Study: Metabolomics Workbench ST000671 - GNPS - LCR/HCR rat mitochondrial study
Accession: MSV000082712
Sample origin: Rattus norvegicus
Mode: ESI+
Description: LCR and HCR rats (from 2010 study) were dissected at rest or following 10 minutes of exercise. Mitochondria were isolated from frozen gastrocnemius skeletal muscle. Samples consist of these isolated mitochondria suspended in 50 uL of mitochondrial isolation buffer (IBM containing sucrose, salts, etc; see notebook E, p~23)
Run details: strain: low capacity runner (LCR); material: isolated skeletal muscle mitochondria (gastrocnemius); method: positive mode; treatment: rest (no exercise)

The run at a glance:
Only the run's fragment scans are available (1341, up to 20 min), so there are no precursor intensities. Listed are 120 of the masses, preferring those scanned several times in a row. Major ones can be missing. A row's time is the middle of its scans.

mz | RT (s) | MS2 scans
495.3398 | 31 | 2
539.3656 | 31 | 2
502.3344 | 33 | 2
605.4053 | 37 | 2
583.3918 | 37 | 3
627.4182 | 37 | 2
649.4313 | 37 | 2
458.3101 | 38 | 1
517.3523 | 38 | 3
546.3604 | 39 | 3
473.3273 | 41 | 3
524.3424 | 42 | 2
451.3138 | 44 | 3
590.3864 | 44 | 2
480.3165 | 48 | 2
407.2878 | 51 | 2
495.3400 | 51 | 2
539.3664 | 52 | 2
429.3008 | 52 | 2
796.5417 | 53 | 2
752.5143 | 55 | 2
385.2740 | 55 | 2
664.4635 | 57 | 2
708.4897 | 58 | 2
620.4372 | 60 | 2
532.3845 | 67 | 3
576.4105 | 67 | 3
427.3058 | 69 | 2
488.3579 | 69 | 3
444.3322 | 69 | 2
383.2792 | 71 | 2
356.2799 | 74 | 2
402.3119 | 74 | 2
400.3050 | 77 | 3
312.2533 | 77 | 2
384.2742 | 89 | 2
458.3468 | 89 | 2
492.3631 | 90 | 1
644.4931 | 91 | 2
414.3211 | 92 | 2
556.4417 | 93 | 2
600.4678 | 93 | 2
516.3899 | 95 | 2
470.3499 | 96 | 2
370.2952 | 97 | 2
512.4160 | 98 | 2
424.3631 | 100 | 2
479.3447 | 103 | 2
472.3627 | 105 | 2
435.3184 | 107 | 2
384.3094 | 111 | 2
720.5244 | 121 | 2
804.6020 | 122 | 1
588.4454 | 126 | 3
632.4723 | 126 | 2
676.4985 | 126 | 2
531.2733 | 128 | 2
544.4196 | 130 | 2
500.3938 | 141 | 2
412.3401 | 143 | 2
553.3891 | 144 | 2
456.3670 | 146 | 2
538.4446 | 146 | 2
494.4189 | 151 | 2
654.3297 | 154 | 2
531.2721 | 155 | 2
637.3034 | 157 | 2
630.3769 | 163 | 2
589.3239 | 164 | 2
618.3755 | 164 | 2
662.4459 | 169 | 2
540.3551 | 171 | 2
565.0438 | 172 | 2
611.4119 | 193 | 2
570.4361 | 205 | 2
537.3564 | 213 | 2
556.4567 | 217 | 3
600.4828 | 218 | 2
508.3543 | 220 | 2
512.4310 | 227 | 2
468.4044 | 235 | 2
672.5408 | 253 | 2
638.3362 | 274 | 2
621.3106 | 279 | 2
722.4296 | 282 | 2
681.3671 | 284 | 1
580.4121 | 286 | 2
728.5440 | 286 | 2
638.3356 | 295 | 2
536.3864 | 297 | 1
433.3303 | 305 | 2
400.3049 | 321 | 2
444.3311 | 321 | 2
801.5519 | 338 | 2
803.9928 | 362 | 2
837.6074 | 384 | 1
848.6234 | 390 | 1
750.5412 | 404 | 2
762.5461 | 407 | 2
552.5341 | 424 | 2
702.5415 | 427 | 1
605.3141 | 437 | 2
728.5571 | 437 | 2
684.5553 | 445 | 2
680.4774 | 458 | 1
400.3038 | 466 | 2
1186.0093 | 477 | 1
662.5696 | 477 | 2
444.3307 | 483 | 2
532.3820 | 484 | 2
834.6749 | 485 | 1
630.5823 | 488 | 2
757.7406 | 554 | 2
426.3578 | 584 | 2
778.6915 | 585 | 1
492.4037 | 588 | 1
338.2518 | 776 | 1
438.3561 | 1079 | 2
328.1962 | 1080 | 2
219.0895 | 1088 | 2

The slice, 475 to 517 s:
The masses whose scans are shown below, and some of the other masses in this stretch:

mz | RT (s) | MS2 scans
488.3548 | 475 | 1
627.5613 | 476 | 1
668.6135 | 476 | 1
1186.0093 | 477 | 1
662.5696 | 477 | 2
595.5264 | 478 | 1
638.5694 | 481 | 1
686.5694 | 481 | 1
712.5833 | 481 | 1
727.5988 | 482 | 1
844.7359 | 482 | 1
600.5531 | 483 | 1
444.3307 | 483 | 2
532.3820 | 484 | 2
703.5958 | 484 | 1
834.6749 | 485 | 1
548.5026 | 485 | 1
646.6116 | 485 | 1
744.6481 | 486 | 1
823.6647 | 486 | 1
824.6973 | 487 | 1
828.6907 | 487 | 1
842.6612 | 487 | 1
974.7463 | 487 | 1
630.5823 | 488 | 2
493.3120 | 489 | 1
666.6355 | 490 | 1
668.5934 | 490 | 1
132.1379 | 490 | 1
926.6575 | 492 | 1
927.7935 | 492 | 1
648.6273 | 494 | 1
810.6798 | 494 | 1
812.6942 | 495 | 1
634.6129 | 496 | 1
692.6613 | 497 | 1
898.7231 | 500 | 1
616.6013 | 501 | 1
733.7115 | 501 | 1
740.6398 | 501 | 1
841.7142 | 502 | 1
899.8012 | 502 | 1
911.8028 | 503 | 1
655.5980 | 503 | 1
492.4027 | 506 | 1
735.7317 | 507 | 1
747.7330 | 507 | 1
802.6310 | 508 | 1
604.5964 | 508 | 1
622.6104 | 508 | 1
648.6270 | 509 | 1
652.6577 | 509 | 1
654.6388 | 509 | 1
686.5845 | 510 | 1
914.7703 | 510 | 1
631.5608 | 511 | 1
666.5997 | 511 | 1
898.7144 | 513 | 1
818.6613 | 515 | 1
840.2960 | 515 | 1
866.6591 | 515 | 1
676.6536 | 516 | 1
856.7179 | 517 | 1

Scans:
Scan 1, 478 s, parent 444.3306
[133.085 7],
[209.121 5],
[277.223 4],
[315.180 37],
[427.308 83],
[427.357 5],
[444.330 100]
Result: [M+NH4]+ of C24H42O6; a weak lead is CC(C)(C)CC(C)(C)c1ccc(OCCOCCOCCOCCOCCO)cc1 or something close to it. Confidence 0.52.
Chance of each structure for C24H42O6 [M+NH4]+: CC(C)(C)CC(C)(C)c1ccc(OCCOCCOCCOCCOCCO)cc1: 42% | CCCCCC(C)(C)c1ccc(OCCOCCOCCOCCOCCO)cc1: 5% | something else: 53%
Peaks: 315.180 = C16H27O6+ | 427.308 = C24H43O6+ | 444.330 = C24H46NO6+ precursor

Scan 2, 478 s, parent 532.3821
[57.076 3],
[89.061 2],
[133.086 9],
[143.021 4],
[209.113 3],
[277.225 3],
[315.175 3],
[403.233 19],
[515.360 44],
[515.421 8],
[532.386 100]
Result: [M+NH4]+ of C28H50O8; best candidate, uncertain: CC(C)(C)CC(C)(C)c1ccc(OCCOCCOCCOCCOCCOCCOCCO)cc1. Confidence 0.70.
Chance of each structure for C28H50O8 [M+NH4]+: CC(C)(C)CC(C)(C)c1ccc(OCCOCCOCCOCCOCCOCCOCCO)cc1: 70% | CCCCCC(C)(C)c1ccc(OCCOCCOCCOCCOCCOCCOCCO)cc1: 5% | something else: 25%
Peaks: 403.233 = C20H35O8+ | 515.360 = C28H51O8+ | 532.386 = C28H54NO8+ precursor

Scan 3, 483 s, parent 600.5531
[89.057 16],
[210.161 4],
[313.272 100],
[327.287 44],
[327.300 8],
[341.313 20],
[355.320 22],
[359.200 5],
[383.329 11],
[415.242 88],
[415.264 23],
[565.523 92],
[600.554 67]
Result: DG 16:0_17:0, C36H70O5, [M+NH4]+; diacylglycerol by its class-specific fragments. The spectrum gives chain length, not branching or attachment site.
Peaks: 313.272 = C19H37O3+ | 355.320 = C22H43O3+ | 565.523 = C36H69O4+ | 600.554 = C36H74NO5+ precursor

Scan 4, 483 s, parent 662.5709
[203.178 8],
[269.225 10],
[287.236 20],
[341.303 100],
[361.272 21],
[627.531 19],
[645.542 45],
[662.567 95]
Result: [M+NH4]+ of DG 18:0_20:4, C41H72O5 (rule-based lipid annotation). Chain lengths come from the fragments; sn-positions and double-bond positions are open.
Peaks: 203.178 = C15H23+ | 269.225 = C20H29+ | 287.236 = C20H31O+ | 341.303 = C21H41O3+ | 361.272 = C23H37O3+ | 627.531 = C41H71O4+ | 645.542 = C41H73O5+ | 662.567 = C41H76NO5+ precursor

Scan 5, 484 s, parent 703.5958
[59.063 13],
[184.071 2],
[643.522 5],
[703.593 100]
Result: The ion is C43H79N2O5+. This ion alone may not settle the call.

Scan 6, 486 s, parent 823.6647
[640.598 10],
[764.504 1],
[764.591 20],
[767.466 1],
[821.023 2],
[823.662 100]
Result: Lipid SM 41:1;O2 (C46H93N2O6P, [M+Na]+); chains and positions are not fixed. Confidence 0.95.
Peaks: 764.591 = C43H84NNaO6P+ | 823.662 = C46H93N2NaO6P+ precursor

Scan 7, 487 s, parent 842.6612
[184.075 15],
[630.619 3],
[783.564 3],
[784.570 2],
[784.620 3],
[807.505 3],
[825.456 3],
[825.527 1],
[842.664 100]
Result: Lipid: PC 40:2 (C48H92NO8P, [M+H]+).
Peaks: 184.075 = C12H10NO+ | 630.619 = C42H80NO2+ | 784.620 = C45H87NO7P+ | 842.664 = C48H93NO8P+ precursor

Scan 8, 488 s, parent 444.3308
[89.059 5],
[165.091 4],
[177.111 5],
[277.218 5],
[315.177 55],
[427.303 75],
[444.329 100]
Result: [M+NH4]+ of C24H42O6; a weak lead is CC(C)(C)CC(C)(C)c1ccc(OCCOCCOCCOCCOCCO)cc1 or something close to it. Confidence 0.52.
Chance of each structure for C24H42O6 [M+NH4]+: CC(C)(C)CC(C)(C)c1ccc(OCCOCCOCCOCCOCCO)cc1: 45% | something else: 55%
Peaks: 165.091 = C10H13O2+ | 427.303 = C24H43O6+ | 444.329 = C24H46NO6+ precursor

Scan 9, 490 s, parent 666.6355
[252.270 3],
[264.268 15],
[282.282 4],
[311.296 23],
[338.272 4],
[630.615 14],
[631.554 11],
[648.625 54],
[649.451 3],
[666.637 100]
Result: C42H84NO4+; most likely C42H83NO4 as [M+H]+. No structure assigned. Confidence 0.94.
Peaks: 252.270 = C17H34N+ | 264.268 = C18H34N+ | 311.296 = C20H39O2+ | 630.615 = C42H80NO2+ | 648.625 = C42H82NO3+ | 666.637 = C42H84NO4+ precursor

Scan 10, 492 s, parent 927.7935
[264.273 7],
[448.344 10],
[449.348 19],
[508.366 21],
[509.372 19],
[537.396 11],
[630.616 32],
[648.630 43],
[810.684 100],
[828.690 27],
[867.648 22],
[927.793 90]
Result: Tentatively the lipid HexCer 48:2;O3 (C54H103NO9, [M+NH4]+). Confidence 0.55.
Peaks: 448.344 = C27H46NO4+ | 449.348 = C24H49O7+ | 537.396 = C28H57O9+ | 630.616 = C42H80NO2+ | 648.630 = C42H82NO3+ | 810.684 = C48H92NO8+ | 828.690 = C48H94NO9+ | 927.793 = C54H107N2O9+ precursor

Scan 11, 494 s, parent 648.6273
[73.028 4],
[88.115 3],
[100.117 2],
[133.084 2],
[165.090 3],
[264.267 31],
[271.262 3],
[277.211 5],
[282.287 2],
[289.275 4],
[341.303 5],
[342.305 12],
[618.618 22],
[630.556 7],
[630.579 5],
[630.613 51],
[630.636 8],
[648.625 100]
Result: Elutes with scan 9, and the two masses fit one molecule, C42H83NO4, as [M+H]+ there and [M+H-H2O]+ here. So this ion is probably C42H82NO3+.

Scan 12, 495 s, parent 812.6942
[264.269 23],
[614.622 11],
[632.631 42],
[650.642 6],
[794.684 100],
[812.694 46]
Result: C48H94NO8+; most likely C48H93NO8 as [M+H]+. No structure assigned. Confidence 1.00.
Peaks: 264.269 = C18H34N+ | 614.622 = C42H80NO+ | 632.631 = C42H82NO2+ | 650.642 = C42H84NO3+ | 794.684 = C48H92NO7+ | 812.694 = C48H94NO8+ precursor

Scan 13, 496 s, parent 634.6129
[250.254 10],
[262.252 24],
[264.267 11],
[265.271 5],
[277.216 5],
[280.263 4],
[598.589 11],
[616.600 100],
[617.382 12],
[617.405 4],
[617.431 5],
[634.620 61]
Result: C41H80NO3+; most likely C41H79NO3 as [M+H]+. No structure assigned. Confidence 0.95.
Peaks: 250.254 = C17H32N+ | 262.252 = C18H32N+ | 264.267 = C18H34N+ | 277.216 = C18H29O2+ | 280.263 = C18H34NO+ | 598.589 = C41H76NO+ | 616.600 = C41H78NO2+ | 634.620 = C41H80NO3+ precursor

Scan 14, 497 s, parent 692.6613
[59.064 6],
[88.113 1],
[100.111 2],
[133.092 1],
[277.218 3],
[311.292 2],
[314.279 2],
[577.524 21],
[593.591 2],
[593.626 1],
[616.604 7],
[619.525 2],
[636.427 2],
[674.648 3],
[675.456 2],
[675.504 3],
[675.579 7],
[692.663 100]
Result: Fragments with one fitting formula: 100.111 C6H14N+, 88.113 C5H14N+.

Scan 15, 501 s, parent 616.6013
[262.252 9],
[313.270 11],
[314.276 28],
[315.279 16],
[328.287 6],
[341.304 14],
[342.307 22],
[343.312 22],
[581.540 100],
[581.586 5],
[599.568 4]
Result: The ion is C41H78NO2+. This ion alone may not settle the call. Some main peaks are unassigned, so the spectrum may be mixed.

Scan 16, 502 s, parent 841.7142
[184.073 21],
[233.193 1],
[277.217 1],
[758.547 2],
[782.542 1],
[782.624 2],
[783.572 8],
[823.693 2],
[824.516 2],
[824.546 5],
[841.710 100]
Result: [M+H]+ of SM 44:2;O2, C49H97N2O6P (rule-based lipid annotation).
Peaks: 184.073 = C5H15NO4P+ | 277.217 = C18H29O2+ | 841.710 = C49H98N2O6P+ precursor

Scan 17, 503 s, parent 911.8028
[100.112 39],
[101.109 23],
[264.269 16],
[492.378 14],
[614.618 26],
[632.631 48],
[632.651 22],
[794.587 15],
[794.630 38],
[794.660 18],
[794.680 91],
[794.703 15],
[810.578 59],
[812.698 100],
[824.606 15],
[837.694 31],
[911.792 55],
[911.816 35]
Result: Tentatively the lipid HexCer 48:2;O2 (C54H103NO8, [M+NH4]+).

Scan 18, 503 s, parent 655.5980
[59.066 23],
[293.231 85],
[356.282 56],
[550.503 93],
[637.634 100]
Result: The ion is C39H79N2O5+. This ion alone may not settle the call.

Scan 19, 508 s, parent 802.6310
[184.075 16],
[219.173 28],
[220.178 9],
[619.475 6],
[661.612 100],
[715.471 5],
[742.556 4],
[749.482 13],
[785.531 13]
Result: Tentative composition C45H89NO8P+. Confidence 0.83. Class: Glycerophospholipids.
Peaks: 184.075 = C12H10NO+ | 219.173 = C15H23O+ | 661.612 = C43H81O4+

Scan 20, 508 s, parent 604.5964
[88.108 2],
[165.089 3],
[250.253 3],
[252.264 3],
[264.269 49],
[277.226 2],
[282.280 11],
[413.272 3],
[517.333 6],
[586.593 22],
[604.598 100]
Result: Probably Cer 40:1;O2, C40H79NO3, as [M+H-H2O]+. Confidence 0.73.
Peaks: 250.253 = C17H32N+ | 264.269 = C18H34N+ | 282.280 = C18H36NO+ | 586.593 = C40H76NO+ | 604.598 = C40H78NO2+ precursor

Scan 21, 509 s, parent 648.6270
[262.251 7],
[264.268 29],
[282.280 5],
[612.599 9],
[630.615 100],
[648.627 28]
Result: The ion is C42H82NO3+. Confidence 1.00.
Peaks: 264.268 = C18H34N+ | 282.280 = C18H36NO+ | 630.615 = C42H80NO2+ | 648.627 = C42H82NO3+ precursor

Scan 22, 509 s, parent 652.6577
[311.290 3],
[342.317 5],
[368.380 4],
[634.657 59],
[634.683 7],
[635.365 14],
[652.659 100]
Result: Tentative composition C42H86NO3+.

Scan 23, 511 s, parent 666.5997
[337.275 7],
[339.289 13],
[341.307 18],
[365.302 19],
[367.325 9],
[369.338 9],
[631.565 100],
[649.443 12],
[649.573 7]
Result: C41H80NO5+; most likely C41H76O5 as [M+NH4]+. No structure assigned. Confidence 0.98.
Peaks: 337.275 = C21H37O3+ | 339.289 = C21H39O3+ | 369.338 = C23H45O3+ | 631.565 = C41H75O4+ | 649.573 = C41H77O5+

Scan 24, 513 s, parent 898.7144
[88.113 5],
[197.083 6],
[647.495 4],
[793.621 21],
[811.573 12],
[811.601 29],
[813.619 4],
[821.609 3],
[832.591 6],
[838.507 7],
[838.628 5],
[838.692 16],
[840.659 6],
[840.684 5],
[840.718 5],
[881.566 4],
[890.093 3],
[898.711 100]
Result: Neutral losses: C2H4O2 to 838.692. Fragments with one fitting formula: 88.113 C5H14N+.

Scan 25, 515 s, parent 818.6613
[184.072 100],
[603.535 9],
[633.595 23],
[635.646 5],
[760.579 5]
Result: Lipid: PC 38:0 (C46H92NO8P, [M+H]+). Only the total of carbons and double bonds is known.
Peaks: 184.072 = C5H15NO4P+

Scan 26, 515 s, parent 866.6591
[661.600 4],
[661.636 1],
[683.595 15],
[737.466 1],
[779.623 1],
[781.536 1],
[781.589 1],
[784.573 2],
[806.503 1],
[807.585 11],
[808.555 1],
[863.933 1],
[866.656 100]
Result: Tentatively the lipid PC 40:1 (C48H94NO8P, [M+Na]+). Confidence 0.51.
Peaks: 807.585 = C45H85NaO8P+ | 866.656 = C48H94NNaO8P+ precursor

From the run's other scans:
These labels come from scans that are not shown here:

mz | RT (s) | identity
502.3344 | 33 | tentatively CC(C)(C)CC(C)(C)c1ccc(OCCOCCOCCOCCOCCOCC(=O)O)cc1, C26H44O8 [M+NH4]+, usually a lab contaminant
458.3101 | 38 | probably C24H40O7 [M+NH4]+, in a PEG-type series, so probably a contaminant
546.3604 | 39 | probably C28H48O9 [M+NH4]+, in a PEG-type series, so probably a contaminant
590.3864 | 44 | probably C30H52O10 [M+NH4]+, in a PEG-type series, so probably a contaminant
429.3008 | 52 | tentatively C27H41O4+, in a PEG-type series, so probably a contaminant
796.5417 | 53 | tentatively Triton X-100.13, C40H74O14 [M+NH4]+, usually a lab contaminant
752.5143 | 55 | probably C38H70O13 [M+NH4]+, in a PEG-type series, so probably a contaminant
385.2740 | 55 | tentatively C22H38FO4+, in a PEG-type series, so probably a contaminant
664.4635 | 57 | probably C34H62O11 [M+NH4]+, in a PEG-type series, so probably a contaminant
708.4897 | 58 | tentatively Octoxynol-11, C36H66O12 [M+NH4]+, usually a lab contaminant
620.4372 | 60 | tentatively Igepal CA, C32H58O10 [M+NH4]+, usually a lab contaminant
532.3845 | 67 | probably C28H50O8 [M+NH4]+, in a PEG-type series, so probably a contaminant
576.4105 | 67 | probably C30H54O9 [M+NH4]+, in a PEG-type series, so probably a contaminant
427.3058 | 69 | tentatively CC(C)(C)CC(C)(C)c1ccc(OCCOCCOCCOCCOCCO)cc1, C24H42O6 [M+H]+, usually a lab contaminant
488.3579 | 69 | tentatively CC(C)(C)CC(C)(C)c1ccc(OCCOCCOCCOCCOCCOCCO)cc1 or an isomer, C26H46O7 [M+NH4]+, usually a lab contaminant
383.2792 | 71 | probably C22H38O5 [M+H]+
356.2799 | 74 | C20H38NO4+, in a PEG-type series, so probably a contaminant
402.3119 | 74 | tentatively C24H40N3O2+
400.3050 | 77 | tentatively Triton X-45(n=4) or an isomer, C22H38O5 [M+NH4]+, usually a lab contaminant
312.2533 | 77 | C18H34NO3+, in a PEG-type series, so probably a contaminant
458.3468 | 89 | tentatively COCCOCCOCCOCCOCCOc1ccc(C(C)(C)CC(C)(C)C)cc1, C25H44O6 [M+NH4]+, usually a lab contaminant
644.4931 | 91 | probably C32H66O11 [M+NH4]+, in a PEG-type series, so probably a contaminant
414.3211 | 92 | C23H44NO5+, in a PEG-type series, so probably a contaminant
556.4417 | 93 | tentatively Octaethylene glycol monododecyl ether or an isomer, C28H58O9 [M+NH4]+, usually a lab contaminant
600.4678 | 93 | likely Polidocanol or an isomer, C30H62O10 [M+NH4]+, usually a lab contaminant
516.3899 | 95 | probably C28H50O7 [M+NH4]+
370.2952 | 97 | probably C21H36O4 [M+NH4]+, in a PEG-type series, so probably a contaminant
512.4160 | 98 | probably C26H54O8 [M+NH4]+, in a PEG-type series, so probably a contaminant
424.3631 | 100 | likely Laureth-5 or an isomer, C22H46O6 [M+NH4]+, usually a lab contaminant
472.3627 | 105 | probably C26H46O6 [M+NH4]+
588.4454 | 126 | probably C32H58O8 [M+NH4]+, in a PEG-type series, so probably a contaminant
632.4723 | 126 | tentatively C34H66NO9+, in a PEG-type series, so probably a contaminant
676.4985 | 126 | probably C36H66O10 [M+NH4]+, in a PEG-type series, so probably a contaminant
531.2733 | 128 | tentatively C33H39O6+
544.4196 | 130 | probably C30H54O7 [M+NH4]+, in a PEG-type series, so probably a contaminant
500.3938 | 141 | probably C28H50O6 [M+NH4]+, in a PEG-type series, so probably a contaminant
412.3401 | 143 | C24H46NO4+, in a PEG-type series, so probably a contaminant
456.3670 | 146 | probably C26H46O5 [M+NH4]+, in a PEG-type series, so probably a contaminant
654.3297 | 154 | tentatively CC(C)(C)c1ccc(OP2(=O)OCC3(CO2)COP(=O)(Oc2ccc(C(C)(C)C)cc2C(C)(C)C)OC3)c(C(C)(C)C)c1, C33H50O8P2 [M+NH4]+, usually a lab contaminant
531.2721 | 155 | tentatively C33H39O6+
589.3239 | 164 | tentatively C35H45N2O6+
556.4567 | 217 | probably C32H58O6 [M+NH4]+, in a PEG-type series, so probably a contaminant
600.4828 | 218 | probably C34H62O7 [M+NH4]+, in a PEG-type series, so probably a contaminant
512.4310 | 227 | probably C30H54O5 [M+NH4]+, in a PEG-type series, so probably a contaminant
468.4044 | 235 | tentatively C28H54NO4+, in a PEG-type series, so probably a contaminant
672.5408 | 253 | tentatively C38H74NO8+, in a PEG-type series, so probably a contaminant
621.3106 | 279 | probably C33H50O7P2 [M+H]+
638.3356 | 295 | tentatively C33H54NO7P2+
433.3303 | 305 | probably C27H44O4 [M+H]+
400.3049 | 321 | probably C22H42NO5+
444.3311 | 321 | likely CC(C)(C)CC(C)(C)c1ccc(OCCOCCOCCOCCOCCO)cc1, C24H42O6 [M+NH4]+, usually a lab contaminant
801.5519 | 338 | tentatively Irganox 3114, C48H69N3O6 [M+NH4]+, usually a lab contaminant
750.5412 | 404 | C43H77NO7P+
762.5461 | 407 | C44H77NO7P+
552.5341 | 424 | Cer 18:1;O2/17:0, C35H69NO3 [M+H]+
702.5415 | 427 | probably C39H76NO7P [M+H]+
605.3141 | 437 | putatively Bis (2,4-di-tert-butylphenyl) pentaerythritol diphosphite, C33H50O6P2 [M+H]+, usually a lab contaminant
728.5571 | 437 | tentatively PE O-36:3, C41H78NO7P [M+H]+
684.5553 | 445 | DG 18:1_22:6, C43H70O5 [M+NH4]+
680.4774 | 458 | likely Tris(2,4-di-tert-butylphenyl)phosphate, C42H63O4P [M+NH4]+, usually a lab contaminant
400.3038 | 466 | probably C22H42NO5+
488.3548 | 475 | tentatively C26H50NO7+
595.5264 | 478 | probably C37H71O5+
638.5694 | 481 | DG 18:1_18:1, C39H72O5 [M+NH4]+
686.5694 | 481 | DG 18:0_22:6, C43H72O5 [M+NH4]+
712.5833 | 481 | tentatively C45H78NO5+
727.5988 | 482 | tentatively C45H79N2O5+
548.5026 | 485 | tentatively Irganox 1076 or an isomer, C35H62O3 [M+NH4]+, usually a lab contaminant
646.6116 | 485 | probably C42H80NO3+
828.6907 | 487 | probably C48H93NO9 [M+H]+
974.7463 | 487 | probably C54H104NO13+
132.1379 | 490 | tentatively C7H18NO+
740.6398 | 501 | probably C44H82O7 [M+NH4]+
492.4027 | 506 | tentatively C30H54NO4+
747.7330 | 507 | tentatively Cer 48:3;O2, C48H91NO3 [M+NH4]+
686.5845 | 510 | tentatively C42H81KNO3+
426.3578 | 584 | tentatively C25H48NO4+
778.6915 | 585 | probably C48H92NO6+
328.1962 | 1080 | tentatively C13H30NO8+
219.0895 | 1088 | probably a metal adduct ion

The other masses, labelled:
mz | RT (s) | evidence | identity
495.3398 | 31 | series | probably an ethoxylated polymer, in a series 44.026 Da apart in neutral mass
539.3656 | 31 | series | probably an ethoxylated polymer, in a series 44.026 Da apart in neutral mass
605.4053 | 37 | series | probably an ethoxylated polymer, in a series 44.026 Da apart in neutral mass
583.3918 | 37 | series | probably an ethoxylated polymer, in a series 44.026 Da apart in neutral mass
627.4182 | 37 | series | probably an ethoxylated polymer, in a series 44.026 Da apart in neutral mass
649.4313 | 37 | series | probably an ethoxylated polymer, in a series 44.026 Da apart in neutral mass
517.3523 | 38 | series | probably an ethoxylated polymer, in a series 44.026 Da apart in neutral mass
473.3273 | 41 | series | probably an ethoxylated polymer, in a series 44.026 Da apart in neutral mass
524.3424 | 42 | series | probably an ethoxylated polymer, in a series 44.026 Da apart in neutral mass
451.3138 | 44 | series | probably an ethoxylated polymer, in a series 44.026 Da apart in neutral mass
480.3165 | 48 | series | probably an ethoxylated polymer, in a series 44.026 Da apart in neutral mass
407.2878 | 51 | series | probably an ethoxylated polymer, in a series 44.026 Da apart in neutral mass
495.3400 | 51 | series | probably an ethoxylated polymer, in a series 44.026 Da apart in neutral mass
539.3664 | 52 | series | probably an ethoxylated polymer, in a series 44.026 Da apart in neutral mass
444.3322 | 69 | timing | probably [M+NH4]+ of the molecule that gives 427.3058 (tentatively CC(C)(C)CC(C)(C)c1ccc(OCCOCCOCCOCCOCCO)cc1), usually a lab contaminant
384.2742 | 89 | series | probably an ethoxylated polymer, in a series 44.026 Da apart in neutral mass
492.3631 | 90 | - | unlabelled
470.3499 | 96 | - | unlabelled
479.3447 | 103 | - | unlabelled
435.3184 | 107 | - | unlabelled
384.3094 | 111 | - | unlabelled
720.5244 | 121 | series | probably an ethoxylated polymer, in a series 44.026 Da apart in neutral mass
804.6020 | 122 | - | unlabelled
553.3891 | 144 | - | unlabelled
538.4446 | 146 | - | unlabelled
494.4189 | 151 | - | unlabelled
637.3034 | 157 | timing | probably [M+H]+ of the molecule that gives 654.3297 (C33H50O8P2), usually a lab contaminant
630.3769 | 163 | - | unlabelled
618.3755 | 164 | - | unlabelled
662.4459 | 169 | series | probably an ethoxylated polymer, in a series 44.026 Da apart in neutral mass
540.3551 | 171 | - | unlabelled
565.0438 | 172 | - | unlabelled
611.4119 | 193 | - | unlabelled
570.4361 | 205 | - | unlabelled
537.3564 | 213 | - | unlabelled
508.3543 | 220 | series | probably an ethoxylated polymer, in a series 44.026 Da apart in neutral mass
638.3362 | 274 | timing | probably [M+NH4]+ of the molecule that gives 621.3106 (C33H50O7P2)
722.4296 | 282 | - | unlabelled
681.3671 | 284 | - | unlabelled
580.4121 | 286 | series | probably an ethoxylated polymer, in a series 44.026 Da apart in neutral mass
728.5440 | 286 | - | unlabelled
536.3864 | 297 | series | probably an ethoxylated polymer, in a series 44.026 Da apart in neutral mass
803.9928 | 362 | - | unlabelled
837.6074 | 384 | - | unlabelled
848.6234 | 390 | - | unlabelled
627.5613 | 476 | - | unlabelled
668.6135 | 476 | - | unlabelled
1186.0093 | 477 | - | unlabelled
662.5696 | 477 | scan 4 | DG 18:0_20:4, C41H72O5 [M+NH4]+
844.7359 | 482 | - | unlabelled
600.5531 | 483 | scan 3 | DG 16:0_17:0, C36H70O5 [M+NH4]+
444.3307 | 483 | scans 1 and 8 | tentatively CC(C)(C)CC(C)(C)c1ccc(OCCOCCOCCOCCOCCO)cc1 or an isomer, C24H42O6 [M+NH4]+, usually a lab contaminant
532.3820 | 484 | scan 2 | tentatively CC(C)(C)CC(C)(C)c1ccc(OCCOCCOCCOCCOCCOCCOCCO)cc1, C28H50O8 [M+NH4]+, usually a lab contaminant
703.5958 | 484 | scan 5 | probably C43H79N2O5+
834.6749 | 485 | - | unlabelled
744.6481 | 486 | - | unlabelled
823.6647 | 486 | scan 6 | SM 41:1;O2, C46H93N2O6P [M+Na]+
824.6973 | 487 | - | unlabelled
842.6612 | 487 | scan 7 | PC 40:2, C48H92NO8P [M+H]+
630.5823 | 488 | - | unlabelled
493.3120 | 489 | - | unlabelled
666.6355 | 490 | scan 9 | probably C42H83NO4 [M+H]+
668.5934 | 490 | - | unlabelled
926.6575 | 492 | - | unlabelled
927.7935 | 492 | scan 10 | tentatively HexCer 48:2;O3, C54H103NO9 [M+NH4]+
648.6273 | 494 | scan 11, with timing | probably [M+H-H2O]+ of the molecule that gives 666.6355 (C42H83NO4)
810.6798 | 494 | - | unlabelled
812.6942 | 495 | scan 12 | probably C48H93NO8 [M+H]+
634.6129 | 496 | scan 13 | probably C41H79NO3 [M+H]+
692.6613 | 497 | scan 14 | unlabelled
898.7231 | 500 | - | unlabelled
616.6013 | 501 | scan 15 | probably C41H78NO2+ (the spectrum may be mixed)
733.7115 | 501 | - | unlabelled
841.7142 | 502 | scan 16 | SM 44:2;O2, C49H97N2O6P [M+H]+
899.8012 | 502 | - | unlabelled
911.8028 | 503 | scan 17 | tentatively HexCer 48:2;O2, C54H103NO8 [M+NH4]+
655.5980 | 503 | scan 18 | probably C39H79N2O5+
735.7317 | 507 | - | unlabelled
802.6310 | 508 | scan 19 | tentatively C45H89NO8P+
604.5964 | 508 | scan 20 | likely Cer 40:1;O2, C40H79NO3 [M+H-H2O]+
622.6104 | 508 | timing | probably [M+H]+ of the molecule that gives 604.5964 (likely Cer 40:1;O2)
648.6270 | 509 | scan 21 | C42H82NO3+
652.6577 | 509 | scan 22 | tentatively C42H86NO3+
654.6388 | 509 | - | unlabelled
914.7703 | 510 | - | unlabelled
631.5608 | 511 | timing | probably [M+H-H2O]+ of the molecule that gives 666.5997 (C41H76O5)
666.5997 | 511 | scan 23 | probably C41H76O5 [M+NH4]+
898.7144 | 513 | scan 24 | unlabelled
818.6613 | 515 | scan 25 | PC 38:0, C46H92NO8P [M+H]+
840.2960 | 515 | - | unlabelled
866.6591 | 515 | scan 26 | tentatively PC 40:1, C48H94NO8P [M+Na]+
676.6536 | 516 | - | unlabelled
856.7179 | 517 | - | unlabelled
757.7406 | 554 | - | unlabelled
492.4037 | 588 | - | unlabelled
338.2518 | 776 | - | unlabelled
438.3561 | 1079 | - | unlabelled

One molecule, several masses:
- At 69 s, 2 masses probably come from one molecule, tentatively CC(C)(C)CC(C)(C)c1ccc(OCCOCCOCCOCCOCCO)cc1 (C24H42O6), usually a lab contaminant: 427.3058 [M+H]+ and 444.3322 [M+NH4]+.
- At 154 s, 2 masses probably come from one molecule, tentatively CC(C)(C)c1ccc(OP2(=O)OCC3(CO2)COP(=O)(Oc2ccc(C(C)(C)C)cc2C(C)(C)C)OC3)c(C(C)(C)C)c1 (C33H50O8P2), usually a lab contaminant: 654.3297 [M+NH4]+ and 637.3034 [M+H]+.
- At 279 s, 2 masses probably come from one molecule, C33H50O7P2: 621.3106 [M+H]+ and 638.3362 [M+NH4]+.
- At 490 s, 2 masses probably come from one molecule, C42H83NO4: 666.6355 [M+H]+ and 648.6273 [M+H-H2O]+.
- At 508 s, 2 masses probably come from one molecule, likely Cer 40:1;O2 (C40H79NO3): 604.5964 [M+H-H2O]+ and 622.6104 [M+H]+.
- At 511 s, 2 masses probably come from one molecule, C41H76O5: 666.5997 [M+NH4]+ and 631.5608 [M+H-H2O]+.